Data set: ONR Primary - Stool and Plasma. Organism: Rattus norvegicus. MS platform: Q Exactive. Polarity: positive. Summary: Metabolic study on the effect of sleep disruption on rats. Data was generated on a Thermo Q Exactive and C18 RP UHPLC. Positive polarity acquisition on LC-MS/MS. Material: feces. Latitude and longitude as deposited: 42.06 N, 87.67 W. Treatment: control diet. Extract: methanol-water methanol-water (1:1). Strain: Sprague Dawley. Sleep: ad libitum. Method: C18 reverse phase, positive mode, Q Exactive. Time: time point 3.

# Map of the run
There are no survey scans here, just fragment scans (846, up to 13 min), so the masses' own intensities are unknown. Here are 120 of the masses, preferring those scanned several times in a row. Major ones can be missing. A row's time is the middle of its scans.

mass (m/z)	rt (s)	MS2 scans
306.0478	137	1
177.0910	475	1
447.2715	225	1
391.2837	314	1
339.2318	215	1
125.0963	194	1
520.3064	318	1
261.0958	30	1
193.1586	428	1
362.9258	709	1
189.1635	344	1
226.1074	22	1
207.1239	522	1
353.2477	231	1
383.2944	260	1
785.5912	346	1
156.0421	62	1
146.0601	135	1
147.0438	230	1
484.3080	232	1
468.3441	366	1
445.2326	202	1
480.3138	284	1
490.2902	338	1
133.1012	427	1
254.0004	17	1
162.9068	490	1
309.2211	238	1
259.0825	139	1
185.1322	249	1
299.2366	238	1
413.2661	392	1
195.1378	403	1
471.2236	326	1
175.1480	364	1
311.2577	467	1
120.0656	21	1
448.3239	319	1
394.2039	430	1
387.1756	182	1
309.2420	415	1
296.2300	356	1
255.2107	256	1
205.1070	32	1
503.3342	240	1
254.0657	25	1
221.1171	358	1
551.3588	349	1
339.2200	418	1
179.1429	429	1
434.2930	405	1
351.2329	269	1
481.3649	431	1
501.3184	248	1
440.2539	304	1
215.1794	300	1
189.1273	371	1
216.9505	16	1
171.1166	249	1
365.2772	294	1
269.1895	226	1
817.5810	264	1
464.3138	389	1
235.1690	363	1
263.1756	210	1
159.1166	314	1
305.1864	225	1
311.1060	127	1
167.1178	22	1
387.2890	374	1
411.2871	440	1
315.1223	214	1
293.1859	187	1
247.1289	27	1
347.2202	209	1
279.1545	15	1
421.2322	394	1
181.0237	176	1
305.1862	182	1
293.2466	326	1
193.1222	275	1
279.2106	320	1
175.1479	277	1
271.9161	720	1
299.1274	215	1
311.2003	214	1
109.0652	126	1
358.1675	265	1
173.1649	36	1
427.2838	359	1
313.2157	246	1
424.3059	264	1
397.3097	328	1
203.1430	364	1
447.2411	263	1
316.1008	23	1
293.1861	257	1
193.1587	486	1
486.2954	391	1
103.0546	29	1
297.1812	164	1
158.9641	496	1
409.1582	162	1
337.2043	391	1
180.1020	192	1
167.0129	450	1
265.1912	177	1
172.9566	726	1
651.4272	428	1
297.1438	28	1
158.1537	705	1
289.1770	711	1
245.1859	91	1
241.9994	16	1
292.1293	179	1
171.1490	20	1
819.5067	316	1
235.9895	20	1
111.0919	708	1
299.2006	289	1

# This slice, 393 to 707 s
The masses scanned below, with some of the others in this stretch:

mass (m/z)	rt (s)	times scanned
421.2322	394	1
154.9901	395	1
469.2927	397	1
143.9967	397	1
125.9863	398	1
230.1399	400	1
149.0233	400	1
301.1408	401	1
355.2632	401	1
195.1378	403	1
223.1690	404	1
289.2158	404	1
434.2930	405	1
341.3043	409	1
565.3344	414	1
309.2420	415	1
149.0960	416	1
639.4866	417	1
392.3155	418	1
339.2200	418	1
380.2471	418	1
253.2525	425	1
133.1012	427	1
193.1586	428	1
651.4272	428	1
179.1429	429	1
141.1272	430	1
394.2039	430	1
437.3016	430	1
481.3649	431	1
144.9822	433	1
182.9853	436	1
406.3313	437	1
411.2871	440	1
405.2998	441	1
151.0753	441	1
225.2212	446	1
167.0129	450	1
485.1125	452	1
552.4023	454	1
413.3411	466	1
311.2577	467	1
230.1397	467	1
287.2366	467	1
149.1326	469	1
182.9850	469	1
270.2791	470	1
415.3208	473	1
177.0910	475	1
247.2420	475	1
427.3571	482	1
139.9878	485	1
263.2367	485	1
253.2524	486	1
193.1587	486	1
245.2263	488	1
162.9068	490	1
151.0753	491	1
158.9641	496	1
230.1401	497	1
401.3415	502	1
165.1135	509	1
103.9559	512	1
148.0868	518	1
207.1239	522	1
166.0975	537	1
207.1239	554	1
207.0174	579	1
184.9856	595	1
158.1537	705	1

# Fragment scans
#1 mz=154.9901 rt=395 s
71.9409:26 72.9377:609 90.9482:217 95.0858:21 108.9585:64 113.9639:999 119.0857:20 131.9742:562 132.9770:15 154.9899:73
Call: Likely inorganic or metal-containing ion. Estimated probability 0.80.

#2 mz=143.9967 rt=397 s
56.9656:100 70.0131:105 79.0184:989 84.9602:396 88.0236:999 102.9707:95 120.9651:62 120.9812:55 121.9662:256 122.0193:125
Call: Fragments with one fitting formula: 79.0184 C5H3O+.

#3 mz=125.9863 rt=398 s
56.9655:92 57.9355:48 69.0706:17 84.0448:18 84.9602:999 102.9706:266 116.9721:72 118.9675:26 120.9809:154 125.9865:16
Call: Likely inorganic or metal-containing ion. Estimated probability 0.80.

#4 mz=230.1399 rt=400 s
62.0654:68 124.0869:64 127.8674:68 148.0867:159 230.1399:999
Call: Ion formula probably C12H16N5+. Estimated probability 0.55.
Assigned peaks:
- 230.1399 precursor
- 148.0867 C8H10N3+ loss of C4H6N2
- 124.0869 C6H10N3+

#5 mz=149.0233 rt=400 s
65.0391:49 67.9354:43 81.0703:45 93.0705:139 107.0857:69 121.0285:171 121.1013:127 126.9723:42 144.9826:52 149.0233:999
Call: The ion is C8H5O3+.

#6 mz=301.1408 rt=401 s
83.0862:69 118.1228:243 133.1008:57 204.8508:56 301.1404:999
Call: Ion formula probably C16H22NaO4+. This scan alone may not settle the call.

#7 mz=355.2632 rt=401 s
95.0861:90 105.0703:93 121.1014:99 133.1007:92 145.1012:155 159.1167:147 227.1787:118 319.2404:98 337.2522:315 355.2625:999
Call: [M+H-2H2O]+ of C24H38O4; a weak lead is CC(CCC(=O)O)C1CCC2C3CC(=O)C4CC(O)CCC4(C)C3CCC12C or something close to it. Estimated probability 0.66. Likely class: Steroids and steroid derivatives.
Assigned peaks:
- 355.2625 precursor
- 337.2522 C24H33O+ loss of H2O
- 159.1167 C12H15+
- 145.1012 C11H13+
- 133.1007 C10H13+
- 121.1014 C9H13+
- 105.0703 C8H9+
- 95.0861 C7H11+

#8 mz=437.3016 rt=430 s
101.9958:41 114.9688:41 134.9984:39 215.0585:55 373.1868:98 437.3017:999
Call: Ion formula probably C27H42NaO3+. This ion alone may not settle the call.

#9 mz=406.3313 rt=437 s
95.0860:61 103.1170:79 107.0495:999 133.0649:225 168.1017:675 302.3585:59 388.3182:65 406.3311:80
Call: Ion C25H44NO3+, likely [M+H]+ of C25H43NO3; structure open. Estimated probability 1.00. Likely class: Benzene and substituted derivatives.
Assigned peaks:
- 406.3311 precursor
- 168.1017 C9H14NO2+
- 133.0649 C9H9O+
- 107.0495 C7H7O+
- 95.0860 C7H11+
Ranked candidates for C25H43NO3 [M+H]+:
- 17% CCCCCCCCCCCCCCCC(=O)NC(CO)Cc1ccc(O)cc1 (in silico)
- 83% something else

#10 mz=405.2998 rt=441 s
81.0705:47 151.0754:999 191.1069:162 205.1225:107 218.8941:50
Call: Ion formula probably C25H41O4+. Estimated probability 0.84.
Assigned peaks:
- 205.1225 C13H17O2+
- 191.1069 C12H15O2+
- 151.0754 C9H11O2+
- 81.0705 C6H9+
Ranked candidates for C25H40O4 [M+H]+:
- 13% 11'-Carboxy-gamma-chromanol, Cc1c(O)cc2c(c1C)OC(C)(CCCC(C)CCCC(C)CCC(=O)O)CC2
- 87% something else

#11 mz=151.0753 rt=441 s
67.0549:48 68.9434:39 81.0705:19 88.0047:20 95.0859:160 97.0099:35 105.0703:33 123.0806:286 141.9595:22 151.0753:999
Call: The ion is C9H11O2+. Estimated probability 1.00.
Assigned peaks:
- 151.0753 precursor
- 123.0806 C8H11O+ loss of CO
- 105.0703 C8H9+ loss of CH2O2
- 95.0859 C7H11+ loss of C2O2
- 81.0705 C6H9+ loss of C3H2O2
- 67.0549 C5H7+ loss of C4H4O2
Ranked candidates for C9H10O2 [M+H]+:
- 12% 2-Ethyl-4-(2-furanyl)-2-propenal, CCC(C=O)=Cc1ccco1
- 6% 2-methyl-3-(3-methylfuran-2-yl)prop-2-enal, CC(C=O)=Cc1occc1C
- 82% something else

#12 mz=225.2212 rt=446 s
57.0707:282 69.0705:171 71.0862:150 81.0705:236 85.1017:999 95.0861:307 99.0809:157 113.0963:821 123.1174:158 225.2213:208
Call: The ion is C15H29O+. Estimated probability 0.99.
Assigned peaks:
- 225.2213 precursor
- 123.1174 C9H15+
- 113.0963 C7H13O+
- 99.0809 C6H11O+
- 95.0861 C7H11+
- 85.1017 C6H13+
- 81.0705 C6H9+
- 71.0862 C5H11+
- 69.0705 C5H9+
- 57.0707 C4H9+

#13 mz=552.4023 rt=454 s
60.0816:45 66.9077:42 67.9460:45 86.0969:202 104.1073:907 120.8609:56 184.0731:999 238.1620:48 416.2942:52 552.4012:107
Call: Lipid: LPC 20:0 (C28H58NO7P, [M+H]+).
Assigned peaks:
- 552.4012 precursor
- 184.0731 C5H15NO4P+
- 104.1073 C5H14NO+
- 86.0969 C5H12N+
- 60.0816 C3H10N+

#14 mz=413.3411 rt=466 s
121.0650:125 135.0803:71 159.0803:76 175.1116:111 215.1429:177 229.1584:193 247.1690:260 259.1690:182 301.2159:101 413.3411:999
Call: The ion is C28H45O2+. Estimated probability 0.97.
Assigned peaks:
- 413.3411 precursor
- 301.2159 C20H29O2+
- 259.1690 C17H23O2+
- 247.1690 C16H23O2+
- 229.1584 C16H21O+
- 215.1429 C15H19O+
- 175.1116 C12H15O+
- 159.0803 C11H11O+
- 135.0803 C9H11O+
- 121.0650 C8H9O+

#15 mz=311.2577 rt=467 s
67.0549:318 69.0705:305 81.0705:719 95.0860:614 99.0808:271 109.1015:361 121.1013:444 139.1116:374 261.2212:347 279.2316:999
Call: The ion is C19H35O3+. Estimated probability 1.00. Likely class: Fatty Acyls.
Assigned peaks:
- 279.2316 C18H31O2+ loss of CH4O
- 261.2212 C18H29O+
- 139.1116 C9H15O+
- 121.1013 C9H13+
- 109.1015 C8H13+
- 99.0808 C6H11O+
- 95.0860 C7H11+
- 81.0705 C6H9+
- 69.0705 C5H9+
- 67.0549 C5H7+

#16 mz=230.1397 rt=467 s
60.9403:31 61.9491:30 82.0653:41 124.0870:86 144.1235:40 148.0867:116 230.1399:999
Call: The ion is C12H16N5+. Estimated probability 0.91.
Assigned peaks:
- 230.1399 precursor
- 148.0867 C8H10N3+ loss of C4H6N2
- 124.0870 C6H10N3+
- 82.0653 C5H8N+

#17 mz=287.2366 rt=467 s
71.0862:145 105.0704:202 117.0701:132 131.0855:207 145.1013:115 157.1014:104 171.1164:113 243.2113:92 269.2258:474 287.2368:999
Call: The ion is C20H31O+. Estimated probability 1.00.
Assigned peaks:
- 287.2368 precursor
- 269.2258 C20H29+ loss of H2O
- 243.2113 C18H27+ loss of C2H4O
- 171.1164 C13H15+
- 157.1014 C12H13+
- 145.1013 C11H13+
- 131.0855 C10H11+
- 117.0701 C9H9+
- 105.0704 C8H9+
- 71.0862 C5H11+

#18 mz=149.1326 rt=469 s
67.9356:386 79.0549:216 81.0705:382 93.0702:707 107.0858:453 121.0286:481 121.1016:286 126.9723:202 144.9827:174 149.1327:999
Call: The ion is C11H17+. Estimated probability 1.00.
Assigned peaks:
- 149.1327 precursor
- 121.1016 C9H13+ loss of C2H4
- 107.0858 C8H11+ loss of C3H6
- 93.0702 C7H9+ loss of C4H8
- 81.0705 C6H9+ loss of C5H8
- 79.0549 C6H7+ loss of C5H10

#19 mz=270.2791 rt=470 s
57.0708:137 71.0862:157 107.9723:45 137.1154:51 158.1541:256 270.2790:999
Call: Ion C17H36NO+, likely [M+H]+ of C17H35NO; structure open. Estimated probability 0.97.
Assigned peaks:
- 270.2790 precursor
- 158.1541 C9H20NO+
- 71.0862 C5H11+
- 57.0708 C4H9+
Ranked candidates for C17H35NO [M+H]+:
- 28% N,N-bis(2-ethylhexyl)formamide, CCCCC(CC)CN(C=O)CC(CC)CCCC
- 6% N,N-dioctylformamide, CCCCCCCCN(C=O)CCCCCCCC
- 4% N-octylnonanamide, CCCCCCCCNC(=O)CCCCCCCC
- 62% something else

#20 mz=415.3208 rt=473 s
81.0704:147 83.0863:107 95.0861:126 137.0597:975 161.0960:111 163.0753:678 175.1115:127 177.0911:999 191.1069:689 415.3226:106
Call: The ion is C27H43O3+. Estimated probability 0.99. Likely class: Prenol lipids.
Assigned peaks:
- 415.3226 precursor
- 191.1069 C12H15O2+
- 177.0911 C11H13O2+
- 175.1115 C12H15O+
- 163.0753 C10H11O2+
- 161.0960 C11H13O+
- 137.0597 C8H9O2+
- 95.0861 C7H11+
- 83.0863 C6H11+
- 81.0704 C6H9+
Ranked candidates:
- 24% Cc1cc(O)cc2c1OC(C)(CCCC(C)CCCC(C)CCCC(C)C(=O)O)CC2 as [M+H-H2O]+
- 4% CC(C)=CCC(=O)C(C)CCCC(C)CCCC1(C)CCc2cc(O)cc(C)c2O1 as [M+H]+ (in silico)
- 72% something else

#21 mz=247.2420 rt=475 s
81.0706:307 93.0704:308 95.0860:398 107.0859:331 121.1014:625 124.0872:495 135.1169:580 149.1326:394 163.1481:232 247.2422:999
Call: The ion is C18H31+. Estimated probability 1.00.
Assigned peaks:
- 247.2422 precursor
- 163.1481 C12H19+ loss of C6H12
- 149.1326 C11H17+ loss of C7H14
- 135.1169 C10H15+
- 121.1014 C9H13+
- 107.0859 C8H11+
- 95.0860 C7H11+
- 93.0704 C7H9+
- 81.0706 C6H9+

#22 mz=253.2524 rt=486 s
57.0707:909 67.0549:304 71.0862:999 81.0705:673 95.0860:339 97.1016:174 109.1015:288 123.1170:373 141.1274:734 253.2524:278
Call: The ion is C17H33O+. Estimated probability 1.00. Likely class: Fatty Acyls.
Assigned peaks:
- 253.2524 precursor
- 141.1274 C9H17O+
- 123.1170 C9H15+
- 109.1015 C8H13+
- 97.1016 C7H13+
- 95.0860 C7H11+
- 81.0705 C6H9+
- 71.0862 C5H11+
- 67.0549 C5H7+
- 57.0707 C4H9+

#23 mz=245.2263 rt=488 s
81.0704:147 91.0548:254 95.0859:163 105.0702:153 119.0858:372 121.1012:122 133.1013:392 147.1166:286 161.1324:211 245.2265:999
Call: The ion is C18H29+. Estimated probability 1.00.
Assigned peaks:
- 245.2265 precursor
- 161.1324 C12H17+ loss of C6H12
- 147.1166 C11H15+ loss of C7H14
- 133.1013 C10H13+
- 121.1012 C9H13+
- 119.0858 C9H11+
- 105.0702 C8H9+
- 95.0859 C7H11+
- 91.0548 C7H7+
- 81.0704 C6H9+

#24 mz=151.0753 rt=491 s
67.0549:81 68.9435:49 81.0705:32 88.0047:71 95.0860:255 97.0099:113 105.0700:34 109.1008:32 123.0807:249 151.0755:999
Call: The ion is C9H11O2+. Estimated probability 0.99.
Assigned peaks:
- 151.0755 precursor
- 123.0807 C8H11O+ loss of CO
- 105.0700 C8H9+ loss of CH2O2
- 95.0860 C7H11+ loss of C2O2
- 81.0705 C6H9+ loss of C3H2O2
- 67.0549 C5H7+ loss of C4H4O2

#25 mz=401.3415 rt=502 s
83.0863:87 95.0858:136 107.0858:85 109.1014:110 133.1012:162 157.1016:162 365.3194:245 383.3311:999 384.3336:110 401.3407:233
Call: The ion is C27H45O2+. Estimated probability 1.00. Likely class: Steroids and steroid derivatives.
Assigned peaks:
- 401.3407 precursor
- 383.3311 C27H43O+ loss of H2O
- 157.1016 C12H13+
- 133.1012 C10H13+
- 109.1014 C8H13+
- 107.0858 C8H11+
- 95.0858 C7H11+
- 83.0863 C6H11+

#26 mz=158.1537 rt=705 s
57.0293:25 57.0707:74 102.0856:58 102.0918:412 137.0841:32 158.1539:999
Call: Ion C9H20NO+, likely [M+H]+ of C9H19NO; structure open. Estimated probability 0.91.
Assigned peaks:
- 158.1539 precursor
- 102.0918 C5H12NO+ loss of C4H8
- 57.0707 C4H9+

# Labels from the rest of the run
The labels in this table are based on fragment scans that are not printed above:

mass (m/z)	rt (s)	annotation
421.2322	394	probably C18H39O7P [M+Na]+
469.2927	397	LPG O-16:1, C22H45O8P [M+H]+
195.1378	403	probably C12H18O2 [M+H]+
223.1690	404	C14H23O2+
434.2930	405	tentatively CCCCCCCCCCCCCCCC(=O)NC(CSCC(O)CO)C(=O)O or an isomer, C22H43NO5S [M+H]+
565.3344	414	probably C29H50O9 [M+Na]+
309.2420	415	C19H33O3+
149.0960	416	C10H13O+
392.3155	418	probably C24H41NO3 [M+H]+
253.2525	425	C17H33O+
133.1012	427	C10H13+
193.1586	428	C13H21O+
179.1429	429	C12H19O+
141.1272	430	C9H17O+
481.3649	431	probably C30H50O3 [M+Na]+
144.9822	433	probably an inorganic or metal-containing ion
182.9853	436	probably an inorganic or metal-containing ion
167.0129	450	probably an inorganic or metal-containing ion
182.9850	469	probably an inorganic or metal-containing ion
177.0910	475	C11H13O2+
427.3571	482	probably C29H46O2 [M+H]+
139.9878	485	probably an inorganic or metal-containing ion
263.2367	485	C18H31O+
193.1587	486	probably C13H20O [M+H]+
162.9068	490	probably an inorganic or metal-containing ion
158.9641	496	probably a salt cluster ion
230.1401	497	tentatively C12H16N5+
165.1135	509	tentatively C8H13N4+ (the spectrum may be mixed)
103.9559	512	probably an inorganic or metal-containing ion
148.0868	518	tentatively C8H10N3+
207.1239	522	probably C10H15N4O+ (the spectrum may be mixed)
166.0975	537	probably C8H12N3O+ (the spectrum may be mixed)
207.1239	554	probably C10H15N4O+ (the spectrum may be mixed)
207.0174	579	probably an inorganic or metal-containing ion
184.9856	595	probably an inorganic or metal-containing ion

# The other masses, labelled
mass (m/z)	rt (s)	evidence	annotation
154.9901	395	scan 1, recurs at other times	probably an inorganic or metal-containing ion (perhaps background, or a peak's tail)
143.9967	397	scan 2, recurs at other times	not assigned (perhaps background, or a peak's tail)
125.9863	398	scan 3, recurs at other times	probably an inorganic or metal-containing ion (perhaps background, or a peak's tail)
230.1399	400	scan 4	tentatively C12H16N5+
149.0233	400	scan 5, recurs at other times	probably C8H5O3+ (perhaps background, or a peak's tail)
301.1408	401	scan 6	tentatively C16H22NaO4+
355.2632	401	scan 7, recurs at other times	tentatively CC(CCC(=O)O)C1CCC2C3CC(=O)C4CC(O)CCC4(C)C3CCC12C or an isomer, C24H38O4 [M+H-2H2O]+ (perhaps background, or a peak's tail)
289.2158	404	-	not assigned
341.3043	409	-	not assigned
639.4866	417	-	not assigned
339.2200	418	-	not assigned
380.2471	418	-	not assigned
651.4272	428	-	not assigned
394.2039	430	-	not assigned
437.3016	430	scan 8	tentatively C27H42NaO3+
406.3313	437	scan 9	probably C25H43NO3 [M+H]+
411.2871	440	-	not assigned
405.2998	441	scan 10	tentatively C25H41O4+
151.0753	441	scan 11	C9H11O2+
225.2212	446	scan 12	C15H29O+
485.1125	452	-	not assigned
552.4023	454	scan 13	LPC 20:0, C28H58NO7P [M+H]+
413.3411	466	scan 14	C28H45O2+
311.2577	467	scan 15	C19H35O3+
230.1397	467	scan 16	C12H16N5+
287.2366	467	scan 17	C20H31O+
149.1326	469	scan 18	C11H17+
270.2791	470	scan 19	probably C17H35NO [M+H]+
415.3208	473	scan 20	C27H43O3+
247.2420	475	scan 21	C18H31+
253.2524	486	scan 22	C17H33O+
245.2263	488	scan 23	C18H29+
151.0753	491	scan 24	C9H11O2+
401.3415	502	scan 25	C27H45O2+
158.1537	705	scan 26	probably C9H19NO [M+H]+